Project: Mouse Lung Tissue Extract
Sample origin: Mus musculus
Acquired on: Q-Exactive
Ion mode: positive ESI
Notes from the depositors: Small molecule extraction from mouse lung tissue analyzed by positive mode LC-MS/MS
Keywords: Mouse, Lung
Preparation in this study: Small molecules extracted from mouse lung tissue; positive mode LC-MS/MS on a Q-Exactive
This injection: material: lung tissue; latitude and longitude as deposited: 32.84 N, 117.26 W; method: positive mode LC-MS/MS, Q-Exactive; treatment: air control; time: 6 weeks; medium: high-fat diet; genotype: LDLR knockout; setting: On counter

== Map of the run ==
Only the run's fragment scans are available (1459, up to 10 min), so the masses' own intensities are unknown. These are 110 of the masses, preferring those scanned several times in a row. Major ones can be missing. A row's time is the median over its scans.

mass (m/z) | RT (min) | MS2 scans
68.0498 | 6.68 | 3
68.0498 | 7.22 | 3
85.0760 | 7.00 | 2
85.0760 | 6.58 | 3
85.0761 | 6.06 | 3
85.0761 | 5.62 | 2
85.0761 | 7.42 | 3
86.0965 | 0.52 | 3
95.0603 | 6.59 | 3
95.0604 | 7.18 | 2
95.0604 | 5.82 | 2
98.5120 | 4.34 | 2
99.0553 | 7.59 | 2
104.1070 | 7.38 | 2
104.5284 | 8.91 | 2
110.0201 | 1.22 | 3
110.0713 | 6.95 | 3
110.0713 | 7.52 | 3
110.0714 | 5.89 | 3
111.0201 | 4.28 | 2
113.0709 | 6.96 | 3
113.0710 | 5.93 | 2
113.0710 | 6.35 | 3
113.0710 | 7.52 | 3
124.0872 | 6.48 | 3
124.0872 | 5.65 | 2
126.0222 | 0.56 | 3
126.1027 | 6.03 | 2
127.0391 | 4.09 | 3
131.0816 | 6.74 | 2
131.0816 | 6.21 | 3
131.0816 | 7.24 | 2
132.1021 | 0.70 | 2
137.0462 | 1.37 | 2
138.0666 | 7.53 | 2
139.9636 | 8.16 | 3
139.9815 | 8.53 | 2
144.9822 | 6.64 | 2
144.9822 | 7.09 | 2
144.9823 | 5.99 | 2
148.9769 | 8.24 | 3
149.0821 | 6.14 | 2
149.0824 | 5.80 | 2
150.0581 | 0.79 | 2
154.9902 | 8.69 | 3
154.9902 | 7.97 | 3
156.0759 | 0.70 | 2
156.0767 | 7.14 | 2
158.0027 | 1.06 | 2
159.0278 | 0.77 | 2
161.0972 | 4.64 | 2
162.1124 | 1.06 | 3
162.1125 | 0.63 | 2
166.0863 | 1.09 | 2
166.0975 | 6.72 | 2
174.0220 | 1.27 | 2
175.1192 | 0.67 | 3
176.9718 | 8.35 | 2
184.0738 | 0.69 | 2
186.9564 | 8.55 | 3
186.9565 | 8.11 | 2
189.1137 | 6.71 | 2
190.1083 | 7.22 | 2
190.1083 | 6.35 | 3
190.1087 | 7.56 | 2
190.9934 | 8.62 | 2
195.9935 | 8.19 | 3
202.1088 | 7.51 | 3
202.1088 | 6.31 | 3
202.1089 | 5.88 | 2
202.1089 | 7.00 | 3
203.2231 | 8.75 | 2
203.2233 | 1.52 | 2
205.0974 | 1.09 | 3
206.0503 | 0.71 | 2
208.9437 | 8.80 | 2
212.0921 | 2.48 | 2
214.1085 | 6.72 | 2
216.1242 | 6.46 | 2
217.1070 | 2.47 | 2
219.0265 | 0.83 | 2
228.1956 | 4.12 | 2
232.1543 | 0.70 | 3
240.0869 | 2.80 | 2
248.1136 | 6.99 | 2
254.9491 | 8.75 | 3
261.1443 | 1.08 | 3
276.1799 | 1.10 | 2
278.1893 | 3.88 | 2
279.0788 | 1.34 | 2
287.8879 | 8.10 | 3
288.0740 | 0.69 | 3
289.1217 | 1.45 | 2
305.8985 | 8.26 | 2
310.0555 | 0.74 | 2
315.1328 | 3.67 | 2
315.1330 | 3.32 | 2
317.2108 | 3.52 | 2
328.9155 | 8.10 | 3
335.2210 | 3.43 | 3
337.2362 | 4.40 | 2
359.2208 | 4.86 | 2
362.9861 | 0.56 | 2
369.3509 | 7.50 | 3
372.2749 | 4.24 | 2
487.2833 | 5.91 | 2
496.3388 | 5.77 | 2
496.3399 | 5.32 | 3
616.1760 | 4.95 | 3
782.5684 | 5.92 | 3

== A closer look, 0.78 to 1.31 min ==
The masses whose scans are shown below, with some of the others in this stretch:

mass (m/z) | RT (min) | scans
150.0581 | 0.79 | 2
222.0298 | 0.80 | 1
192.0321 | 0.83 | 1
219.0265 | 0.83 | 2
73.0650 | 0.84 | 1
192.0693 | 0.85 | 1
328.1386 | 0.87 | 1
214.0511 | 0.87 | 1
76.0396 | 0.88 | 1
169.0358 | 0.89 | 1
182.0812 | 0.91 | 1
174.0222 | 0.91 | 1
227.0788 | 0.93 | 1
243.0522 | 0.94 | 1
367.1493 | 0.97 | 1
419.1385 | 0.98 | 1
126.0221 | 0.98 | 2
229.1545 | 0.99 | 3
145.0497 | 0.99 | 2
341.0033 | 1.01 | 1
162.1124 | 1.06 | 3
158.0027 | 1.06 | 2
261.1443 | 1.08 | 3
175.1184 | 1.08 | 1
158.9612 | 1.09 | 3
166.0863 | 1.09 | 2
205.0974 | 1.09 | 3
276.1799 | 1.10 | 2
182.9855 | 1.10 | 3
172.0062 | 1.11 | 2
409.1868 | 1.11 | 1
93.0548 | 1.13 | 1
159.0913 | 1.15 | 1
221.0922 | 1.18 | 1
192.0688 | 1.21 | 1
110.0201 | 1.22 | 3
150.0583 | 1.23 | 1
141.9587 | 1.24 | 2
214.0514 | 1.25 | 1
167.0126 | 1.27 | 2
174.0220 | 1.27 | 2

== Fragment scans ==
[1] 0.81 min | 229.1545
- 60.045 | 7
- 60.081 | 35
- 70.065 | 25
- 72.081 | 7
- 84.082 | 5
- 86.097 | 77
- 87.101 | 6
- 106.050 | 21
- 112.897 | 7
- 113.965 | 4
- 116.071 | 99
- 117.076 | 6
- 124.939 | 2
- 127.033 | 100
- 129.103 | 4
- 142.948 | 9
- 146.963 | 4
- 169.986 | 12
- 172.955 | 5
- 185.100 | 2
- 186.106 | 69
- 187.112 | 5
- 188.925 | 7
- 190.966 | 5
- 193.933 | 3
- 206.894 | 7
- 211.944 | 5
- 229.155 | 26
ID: Composition C11H21N2O3+; not identified further. Class: Carboxylic acids and derivatives.
Peak assignments:
- 60.045: C2H6NO+
- 60.081: C3H10N+
- 70.065: C4H8N+
- 72.081: C4H10N+
- 84.082: C5H10N+
- 86.097: C5H12N+
- 106.050: C3H8NO3+
- 116.071: C5H10NO2+
- 229.155: C11H21N2O3+ precursor

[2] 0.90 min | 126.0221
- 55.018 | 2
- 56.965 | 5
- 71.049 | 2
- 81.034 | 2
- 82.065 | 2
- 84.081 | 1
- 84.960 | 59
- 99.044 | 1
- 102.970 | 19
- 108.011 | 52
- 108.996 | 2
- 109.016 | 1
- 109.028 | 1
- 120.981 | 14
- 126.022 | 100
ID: Composition C2H8NO3S+; not identified further.

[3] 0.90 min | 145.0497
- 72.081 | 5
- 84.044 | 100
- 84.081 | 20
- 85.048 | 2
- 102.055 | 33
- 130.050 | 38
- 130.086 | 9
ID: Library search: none. No formula scored well. By mass alone: 84.044 C4H6NO+. Commonly read as 84.044 (glutamate or glutamine fragment), though other structures fit.

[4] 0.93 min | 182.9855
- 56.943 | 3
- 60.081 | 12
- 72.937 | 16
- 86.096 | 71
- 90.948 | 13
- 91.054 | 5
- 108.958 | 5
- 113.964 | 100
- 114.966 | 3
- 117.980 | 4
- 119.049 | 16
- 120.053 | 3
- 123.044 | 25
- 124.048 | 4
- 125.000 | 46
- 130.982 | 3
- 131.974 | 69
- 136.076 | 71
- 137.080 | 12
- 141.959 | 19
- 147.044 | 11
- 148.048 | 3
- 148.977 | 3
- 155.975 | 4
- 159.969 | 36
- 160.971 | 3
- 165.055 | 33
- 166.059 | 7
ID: Probably not a sample metabolite as such: iron adduct ion, FeC5H7N2O2+.

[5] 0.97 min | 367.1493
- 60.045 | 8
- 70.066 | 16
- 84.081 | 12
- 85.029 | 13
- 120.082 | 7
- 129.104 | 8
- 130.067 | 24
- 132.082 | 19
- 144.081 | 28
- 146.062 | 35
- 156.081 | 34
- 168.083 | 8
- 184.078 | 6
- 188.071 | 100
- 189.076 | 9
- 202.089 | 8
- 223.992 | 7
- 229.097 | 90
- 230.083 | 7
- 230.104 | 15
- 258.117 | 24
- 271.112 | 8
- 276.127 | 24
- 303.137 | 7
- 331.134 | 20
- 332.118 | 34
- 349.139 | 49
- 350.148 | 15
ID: [M+H]+ of C17H22N2O7; probably 1-beta-D-Glucopyranosyl-L-tryptophan, NC(Cc1cn(C2OC(CO)C(O)C(O)C2O)c2ccccc12)C(=O)O or a near isomer.
Peak assignments:
- 60.045: C2H6NO+
- 70.066: C4H8N+
- 84.081: C5H10N+
- 85.029: C4H5O2+
- 144.081: C10H10N+
- 156.081: C11H10N+
- 188.071: C11H10NO2+
- 229.097: C13H13N2O2+
- 230.104: C10H16NO5+
- 349.139: C17H21N2O6+ (H2O lost)
- 350.148: C17H22N2O6+•

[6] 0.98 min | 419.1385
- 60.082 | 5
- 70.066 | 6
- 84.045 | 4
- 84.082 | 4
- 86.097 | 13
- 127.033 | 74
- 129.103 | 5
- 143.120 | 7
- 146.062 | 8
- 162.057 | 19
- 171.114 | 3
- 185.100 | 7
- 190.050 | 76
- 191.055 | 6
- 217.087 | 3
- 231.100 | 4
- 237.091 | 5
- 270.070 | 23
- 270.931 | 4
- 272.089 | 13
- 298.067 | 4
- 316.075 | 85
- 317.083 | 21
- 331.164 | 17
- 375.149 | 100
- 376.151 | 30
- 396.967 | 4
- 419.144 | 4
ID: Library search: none. Formula candidates: C19H23N4O5S+ 0.16. Precursor loses CO2 to 375.149. By mass alone: 86.097 C5H12N+, 70.066 C4H8N+, 60.082 C3H10N+.

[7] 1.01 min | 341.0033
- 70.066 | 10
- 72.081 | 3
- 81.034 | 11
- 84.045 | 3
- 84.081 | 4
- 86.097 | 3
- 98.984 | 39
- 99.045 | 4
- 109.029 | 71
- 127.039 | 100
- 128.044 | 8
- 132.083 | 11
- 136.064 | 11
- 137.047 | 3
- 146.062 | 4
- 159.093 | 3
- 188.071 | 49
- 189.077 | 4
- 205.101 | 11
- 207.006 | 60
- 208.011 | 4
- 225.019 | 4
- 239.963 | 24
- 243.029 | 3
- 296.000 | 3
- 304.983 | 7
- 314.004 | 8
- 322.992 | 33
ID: C6H15O12P2+; most likely C6H14O12P2 as [M+H]+. No structure assigned. Class: Organooxygen compounds.
Candidates for C6H14O12P2 [M+H]+, with the chance of each:
- 1,6-di-O-phosphono-fructose, O=C(COP(=O)(O)O)C(O)C(O)C(O)COP(=O)(O)O, p=0.27
- O=C(C(CO)OP(=O)(O)O)C(O)C(O)COP(=O)(O)O, p=0.14
- Fosfructose, O=P(O)(O)OCC1OC(O)(COP(=O)(O)O)C(O)C1O, p=0.13
- O=C(CO)C(OP(=O)(O)O)C(O)C(O)COP(=O)(O)O, p=0.10
- O=CC(O)(COP(=O)(O)O)C(O)C(O)COP(=O)(O)O, p=0.09
- not listed, p=0.27
Peak assignments:
- 81.034: C5H5O+
- 98.984: H4O4P+
- 109.029: C6H5O2+
- 127.039: C6H7O3+
- 304.983: C6H11O10P2+ (2 H2O lost)
- 322.992: C6H13O11P2+ (H2O lost)

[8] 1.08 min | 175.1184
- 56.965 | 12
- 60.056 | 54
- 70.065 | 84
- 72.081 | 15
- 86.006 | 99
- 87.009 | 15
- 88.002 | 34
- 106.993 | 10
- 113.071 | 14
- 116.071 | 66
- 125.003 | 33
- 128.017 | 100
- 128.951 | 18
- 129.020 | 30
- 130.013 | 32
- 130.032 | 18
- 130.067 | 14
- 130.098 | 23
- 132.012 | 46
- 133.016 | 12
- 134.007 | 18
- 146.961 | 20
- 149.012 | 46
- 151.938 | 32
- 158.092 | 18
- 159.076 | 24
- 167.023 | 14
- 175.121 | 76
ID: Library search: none. No formula scored well. Precursor loses NH3 to 158.092, CH3NO to 130.098. By mass alone: 116.071 C5H10NO2+, 113.071 C5H9N2O+, 72.081 C4H10N+, 70.065 C4H8N+. Commonly read as 70.065 (proline immonium), though other structures fit.

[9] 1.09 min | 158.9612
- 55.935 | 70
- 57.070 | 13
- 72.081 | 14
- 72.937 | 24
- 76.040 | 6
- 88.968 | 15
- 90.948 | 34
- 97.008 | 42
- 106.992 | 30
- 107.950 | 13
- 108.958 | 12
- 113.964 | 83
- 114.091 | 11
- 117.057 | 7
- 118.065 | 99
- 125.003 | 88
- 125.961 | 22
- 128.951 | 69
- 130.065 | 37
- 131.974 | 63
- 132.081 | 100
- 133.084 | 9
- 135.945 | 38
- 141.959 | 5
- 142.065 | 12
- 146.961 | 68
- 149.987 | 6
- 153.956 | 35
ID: Probably not a sample metabolite as such: iron adduct ion, FeC3H5NO3+.

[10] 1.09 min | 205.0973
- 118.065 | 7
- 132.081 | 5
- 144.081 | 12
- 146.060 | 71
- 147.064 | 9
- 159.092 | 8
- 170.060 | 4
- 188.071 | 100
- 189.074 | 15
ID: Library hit: Tryptophan; C11H12N2O2; [M+H]+; NC(Cc1c[nH]c2ccccc12)C(=O)O. Could also be O=C(O)CNCc1c[nH]c2ccccc12. (Organoheterocyclic compounds > Indoles and derivatives).
Peak assignments:
- 118.065: C8H8N+ (C3H5NO2 lost)
- 132.081: C9H10N+ (C2H3NO2 lost)
- 144.081: C10H10N+ (CH3NO2 lost)
- 146.060: C9H8NO+ (C2H5NO lost)
- 159.092: C10H11N2+ (CH2O2 lost)
- 170.060: C11H8NO+ (H2O + NH3 lost)
- 188.071: C11H10NO2+ (NH3 lost)

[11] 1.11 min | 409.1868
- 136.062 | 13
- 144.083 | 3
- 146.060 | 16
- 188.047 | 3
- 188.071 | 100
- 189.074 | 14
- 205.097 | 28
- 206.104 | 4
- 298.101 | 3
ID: Appears at about the same time as scan 10, and together they fit one molecule, C11H12N2O2, as [M+H]+ there and [2M+H]+ here. So this ion is probably C22H25N4O4+.
Peak assignments:
- 136.062: C7H8N2O+•
- 146.060: C9H8NO+
- 188.071: C11H10NO2+
- 205.097: C11H13N2O2+

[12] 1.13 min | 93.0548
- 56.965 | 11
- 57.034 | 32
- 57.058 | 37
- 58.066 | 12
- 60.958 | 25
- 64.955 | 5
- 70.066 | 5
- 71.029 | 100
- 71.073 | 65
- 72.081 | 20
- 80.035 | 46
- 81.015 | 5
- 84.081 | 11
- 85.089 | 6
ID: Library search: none. No formula scored well. Precursor loses 2 H2O to 57.034. By mass alone: 58.066 C3H8N+.

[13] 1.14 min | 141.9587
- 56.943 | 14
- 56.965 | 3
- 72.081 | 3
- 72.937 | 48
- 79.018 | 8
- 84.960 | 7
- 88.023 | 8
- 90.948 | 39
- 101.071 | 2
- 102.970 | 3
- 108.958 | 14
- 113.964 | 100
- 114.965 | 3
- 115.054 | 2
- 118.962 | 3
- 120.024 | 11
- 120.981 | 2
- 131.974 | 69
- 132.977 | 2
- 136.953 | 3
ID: Likely inorganic or metal-containing ion.

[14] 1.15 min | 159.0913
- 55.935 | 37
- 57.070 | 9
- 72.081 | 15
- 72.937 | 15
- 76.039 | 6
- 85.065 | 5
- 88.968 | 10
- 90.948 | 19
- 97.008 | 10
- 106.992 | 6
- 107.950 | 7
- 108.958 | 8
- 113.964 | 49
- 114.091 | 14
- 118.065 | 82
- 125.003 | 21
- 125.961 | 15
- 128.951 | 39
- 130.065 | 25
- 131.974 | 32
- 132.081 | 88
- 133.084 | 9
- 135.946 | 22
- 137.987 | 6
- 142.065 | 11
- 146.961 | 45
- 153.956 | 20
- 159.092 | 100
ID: Composition C10H11N2+; not identified further. Some main peaks are unassigned, so the spectrum may be mixed.

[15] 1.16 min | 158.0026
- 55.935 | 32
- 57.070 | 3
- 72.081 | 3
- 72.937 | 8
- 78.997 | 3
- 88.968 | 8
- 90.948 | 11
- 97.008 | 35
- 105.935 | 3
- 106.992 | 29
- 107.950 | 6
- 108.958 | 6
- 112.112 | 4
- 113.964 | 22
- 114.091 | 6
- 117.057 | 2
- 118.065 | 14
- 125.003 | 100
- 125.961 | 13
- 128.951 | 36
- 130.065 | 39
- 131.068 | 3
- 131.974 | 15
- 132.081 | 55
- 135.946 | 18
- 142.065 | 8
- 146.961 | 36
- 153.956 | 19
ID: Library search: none. No formula scored well.

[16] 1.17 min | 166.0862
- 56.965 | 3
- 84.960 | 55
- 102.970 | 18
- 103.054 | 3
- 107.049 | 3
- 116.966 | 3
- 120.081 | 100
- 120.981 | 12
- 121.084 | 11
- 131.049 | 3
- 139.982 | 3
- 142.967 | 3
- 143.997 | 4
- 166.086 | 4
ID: Likely Phenylalanine, NC(Cc1ccccc1)C(=O)O (C9H11NO2, [M+H]+).
Candidates for C9H11NO2 [M+H]+, with the chance of each:
- Phenylalanine, NC(Cc1ccccc1)C(=O)O, p=0.82
- not listed, p=0.18
Peak assignments:
- 120.081: C8H10N+ phenylalanine immonium
- 166.086: C9H12NO2+ precursor

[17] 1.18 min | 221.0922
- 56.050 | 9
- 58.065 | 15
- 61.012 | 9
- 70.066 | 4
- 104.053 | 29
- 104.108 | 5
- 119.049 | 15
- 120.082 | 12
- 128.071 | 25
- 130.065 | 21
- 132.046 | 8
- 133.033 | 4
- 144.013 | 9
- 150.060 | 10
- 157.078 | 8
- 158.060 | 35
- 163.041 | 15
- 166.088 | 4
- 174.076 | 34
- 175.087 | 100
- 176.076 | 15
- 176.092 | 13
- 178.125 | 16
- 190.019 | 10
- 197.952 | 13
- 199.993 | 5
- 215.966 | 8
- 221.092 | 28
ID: C11H13N2O3+; most likely C11H12N2O3 as [M+H]+. No structure assigned.
Candidates for C11H12N2O3 [M+H]+, with the chance of each:
- Oxindolylalanine, NC(CC1C(=O)Nc2ccccc21)C(=O)O, p=0.45
- 5-hydroxy-l-tryptophan, NC(Cc1c[nH]c2ccc(O)cc12)C(=O)O, p=0.05
- not listed, p=0.50
Peak assignments:
- 56.050: C3H6N+
- 58.065: C3H8N+
- 70.066: C4H8N+
- 119.049: C8H7O+
- 128.071: C6H10NO2+ (C5H3NO lost)
- 130.065: C9H8N+ (C2H5NO3 lost)
- 158.060: C10H8NO+ (CH5NO2 lost)
- 175.087: C10H11N2O+ (CH2O2 lost)
- 221.092: C11H13N2O3+ precursor

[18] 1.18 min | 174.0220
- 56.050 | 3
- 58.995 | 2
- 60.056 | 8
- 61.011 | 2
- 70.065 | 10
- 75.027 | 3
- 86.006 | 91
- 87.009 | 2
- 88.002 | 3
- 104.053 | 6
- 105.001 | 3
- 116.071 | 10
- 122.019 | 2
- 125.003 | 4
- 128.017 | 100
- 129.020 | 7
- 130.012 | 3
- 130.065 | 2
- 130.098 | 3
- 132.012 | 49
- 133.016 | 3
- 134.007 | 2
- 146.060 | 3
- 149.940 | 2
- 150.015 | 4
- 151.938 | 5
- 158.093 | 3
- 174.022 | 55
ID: Composition C6H8NO3S+; not identified further. A better scan would help confirm this.
Peak assignments:
- 70.065: C4H8N+
- 86.006: C3H4NS+ (C3H4O3 lost)
- 128.017: C5H6NOS+ (CH2O2 lost)
- 132.012: C4H6NO2S+ (C2H2O lost)
- 174.022: C6H8NO3S+ precursor

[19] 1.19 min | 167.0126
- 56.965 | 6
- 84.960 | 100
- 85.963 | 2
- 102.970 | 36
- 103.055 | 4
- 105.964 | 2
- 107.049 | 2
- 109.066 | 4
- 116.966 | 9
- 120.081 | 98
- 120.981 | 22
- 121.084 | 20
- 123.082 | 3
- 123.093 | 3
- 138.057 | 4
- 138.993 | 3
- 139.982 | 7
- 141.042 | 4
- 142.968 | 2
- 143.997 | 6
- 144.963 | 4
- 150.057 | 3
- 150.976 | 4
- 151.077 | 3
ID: Likely inorganic or metal-containing ion.

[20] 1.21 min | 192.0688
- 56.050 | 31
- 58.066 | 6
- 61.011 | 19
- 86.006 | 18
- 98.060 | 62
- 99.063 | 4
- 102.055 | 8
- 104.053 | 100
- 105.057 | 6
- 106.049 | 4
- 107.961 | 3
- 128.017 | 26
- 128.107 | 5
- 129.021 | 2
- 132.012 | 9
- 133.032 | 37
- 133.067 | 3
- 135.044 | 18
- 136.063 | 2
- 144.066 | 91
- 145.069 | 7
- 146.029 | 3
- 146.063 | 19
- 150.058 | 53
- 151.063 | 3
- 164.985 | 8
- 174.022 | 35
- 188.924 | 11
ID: C7H13NO3S, seen as [M+H]+. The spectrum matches N-acetyl-dl-methionine, CSCCC(NC(C)=O)C(=O)O (MSI level 2).
Peak assignments:
- 56.050: C3H6N+
- 58.066: C3H8N+
- 61.011: C2H5S+
- 86.006: C3H4NS+
- 98.060: C5H8NO+ (C2H6O2S lost)
- 102.055: C4H8NO2+ (C3H6OS lost)
- 104.053: C4H10NS+ (C3H4O3 lost)
- 128.017: C5H6NOS+
- 128.107: C7H14NO+ (O2S lost)
- 132.012: C4H6NO2S+ (C3H8O lost)
- 133.032: C5H9O2S+ (piece *C(CCSC)C(=O)O)
- 144.066: C6H10NO3+ (CH4S lost)
- 146.063: C6H12NOS+ (CH2O2 lost)
- 150.058: C5H12NO2S+ (C2H2O lost)

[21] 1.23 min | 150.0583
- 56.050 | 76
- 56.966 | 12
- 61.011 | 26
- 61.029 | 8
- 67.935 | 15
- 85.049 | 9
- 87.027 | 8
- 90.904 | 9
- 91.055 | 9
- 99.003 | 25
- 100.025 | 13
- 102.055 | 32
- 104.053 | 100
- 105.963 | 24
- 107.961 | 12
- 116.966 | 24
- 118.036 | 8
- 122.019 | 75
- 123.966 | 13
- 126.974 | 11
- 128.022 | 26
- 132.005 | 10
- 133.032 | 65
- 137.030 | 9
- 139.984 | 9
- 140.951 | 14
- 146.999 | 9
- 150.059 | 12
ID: Composition C5H12NO2S+; not identified further. Class: Carboxylic acids and derivatives. May be an in-source fragment.
Peak assignments:
- 56.050: C3H6N+ (C2H6O2S lost)
- 61.011: C2H5S+ (C3H7NO2 lost)
- 61.029: C2H5O2+ (C3H7NS lost)
- 87.027: C4H7S+ (CH5NO2 lost)
- 102.055: C4H8NO2+ (CH4S lost)
- 104.053: C4H10NS+ (CH2O2 lost)
- 133.032: C5H9O2S+ (NH3 lost)
- 150.059: C5H12NO2S+ precursor

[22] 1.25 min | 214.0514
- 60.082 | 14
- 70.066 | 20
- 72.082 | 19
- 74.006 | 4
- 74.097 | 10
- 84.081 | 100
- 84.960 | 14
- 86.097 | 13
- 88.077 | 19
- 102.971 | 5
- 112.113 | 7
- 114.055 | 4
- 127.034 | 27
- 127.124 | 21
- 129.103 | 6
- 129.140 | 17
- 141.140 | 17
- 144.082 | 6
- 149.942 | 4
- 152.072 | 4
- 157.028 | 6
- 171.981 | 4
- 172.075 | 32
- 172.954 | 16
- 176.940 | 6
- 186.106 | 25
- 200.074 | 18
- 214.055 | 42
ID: Appears at about the same time as scan 20, and together they fit one molecule, C7H13NO3S, as [M+H]+ there and [M+Na]+ here. Likely N-acetyl-dl-methionine, CSCCC(NC(C)=O)C(=O)O (C7H13NO3S, [M+Na]+). Class: Carboxylic acids and derivatives. This ion alone may not settle the call.
Peak assignments:
- 60.082: C3H10N+
- 70.066: C4H8N+
- 72.082: C4H10N+
- 74.006: C2H4NS+
- 74.097: C4H12N+
- 84.081: C5H10N+
- 86.097: C5H12N+
- 88.077: C4H10NO+

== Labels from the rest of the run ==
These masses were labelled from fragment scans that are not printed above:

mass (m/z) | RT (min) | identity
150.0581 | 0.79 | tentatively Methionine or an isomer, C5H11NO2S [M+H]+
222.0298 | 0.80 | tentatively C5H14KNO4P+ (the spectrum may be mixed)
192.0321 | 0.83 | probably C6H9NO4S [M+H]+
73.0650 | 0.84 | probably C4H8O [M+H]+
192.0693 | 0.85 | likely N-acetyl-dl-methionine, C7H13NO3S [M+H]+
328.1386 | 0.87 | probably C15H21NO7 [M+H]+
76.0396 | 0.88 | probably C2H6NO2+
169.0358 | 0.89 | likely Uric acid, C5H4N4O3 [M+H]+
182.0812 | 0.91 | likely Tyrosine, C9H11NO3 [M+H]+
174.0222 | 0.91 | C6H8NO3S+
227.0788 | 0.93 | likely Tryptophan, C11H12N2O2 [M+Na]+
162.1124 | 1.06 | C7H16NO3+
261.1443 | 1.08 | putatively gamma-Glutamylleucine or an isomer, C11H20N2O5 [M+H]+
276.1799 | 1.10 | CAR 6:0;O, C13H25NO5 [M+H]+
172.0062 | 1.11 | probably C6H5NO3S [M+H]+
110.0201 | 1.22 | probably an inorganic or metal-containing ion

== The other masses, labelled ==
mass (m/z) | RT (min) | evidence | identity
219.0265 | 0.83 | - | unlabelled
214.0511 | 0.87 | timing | probably [M+Na]+ of the molecule that gives 192.0693 (likely N-acetyl-dl-methionine)
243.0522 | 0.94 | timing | probably [M+K]+ of the molecule that gives 227.0788 (likely Tryptophan)
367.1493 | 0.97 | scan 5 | likely 1-beta-D-Glucopyranosyl-L-tryptophan or an isomer, C17H22N2O7 [M+H]+
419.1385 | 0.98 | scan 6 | unlabelled
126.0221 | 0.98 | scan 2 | probably C2H8NO3S+
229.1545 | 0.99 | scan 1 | C11H21N2O3+
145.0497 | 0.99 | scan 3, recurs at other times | unlabelled (perhaps background, or a peak's tail)
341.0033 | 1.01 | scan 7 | probably C6H14O12P2 [M+H]+
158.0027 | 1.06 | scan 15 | unlabelled
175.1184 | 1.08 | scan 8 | unlabelled
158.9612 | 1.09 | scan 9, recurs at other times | probably an iron adduct ion (perhaps background, or a peak's tail)
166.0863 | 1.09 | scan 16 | likely Phenylalanine, C9H11NO2 [M+H]+
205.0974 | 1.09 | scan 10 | putatively Tryptophan or an isomer, C11H12N2O2 [M+H]+
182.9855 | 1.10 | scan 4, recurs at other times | probably an iron adduct ion (perhaps background, or a peak's tail)
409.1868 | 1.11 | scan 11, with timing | probably [2M+H]+ of the molecule that gives 205.0974 (putatively Tryptophan or an isomer)
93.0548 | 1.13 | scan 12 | unlabelled
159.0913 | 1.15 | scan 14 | probably C10H11N2+ (the spectrum may be mixed)
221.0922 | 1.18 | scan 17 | probably C11H12N2O3 [M+H]+
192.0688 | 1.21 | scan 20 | putatively N-acetyl-dl-methionine, C7H13NO3S [M+H]+
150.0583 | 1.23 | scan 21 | C5H12NO2S+
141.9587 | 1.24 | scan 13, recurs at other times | probably an inorganic or metal-containing ion (perhaps background, or a peak's tail)
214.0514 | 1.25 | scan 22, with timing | probably [M+Na]+ of the molecule that gives 192.0688 (putatively N-acetyl-dl-methionine)
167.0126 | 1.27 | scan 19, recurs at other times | probably an inorganic or metal-containing ion (perhaps background, or a peak's tail)
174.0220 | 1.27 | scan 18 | probably C6H8NO3S+

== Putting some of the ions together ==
- At 0.85 min, 2 masses probably come from one molecule, likely N-acetyl-dl-methionine (C7H13NO3S): 192.0693 [M+H]+ and 214.0511 [M+Na]+.
- At 0.93 min, 2 masses probably come from one molecule, likely Tryptophan (C11H12N2O2): 227.0788 [M+Na]+ and 243.0522 [M+K]+.
- At 1.09 min, 2 masses probably come from one molecule, putatively Tryptophan or an isomer (C11H12N2O2): 205.0974 [M+H]+ and 409.1868 [2M+H]+.
- At 1.21 min, 2 masses probably come from one molecule, putatively N-acetyl-dl-methionine (C7H13NO3S): 192.0688 [M+H]+ and 214.0514 [M+Na]+.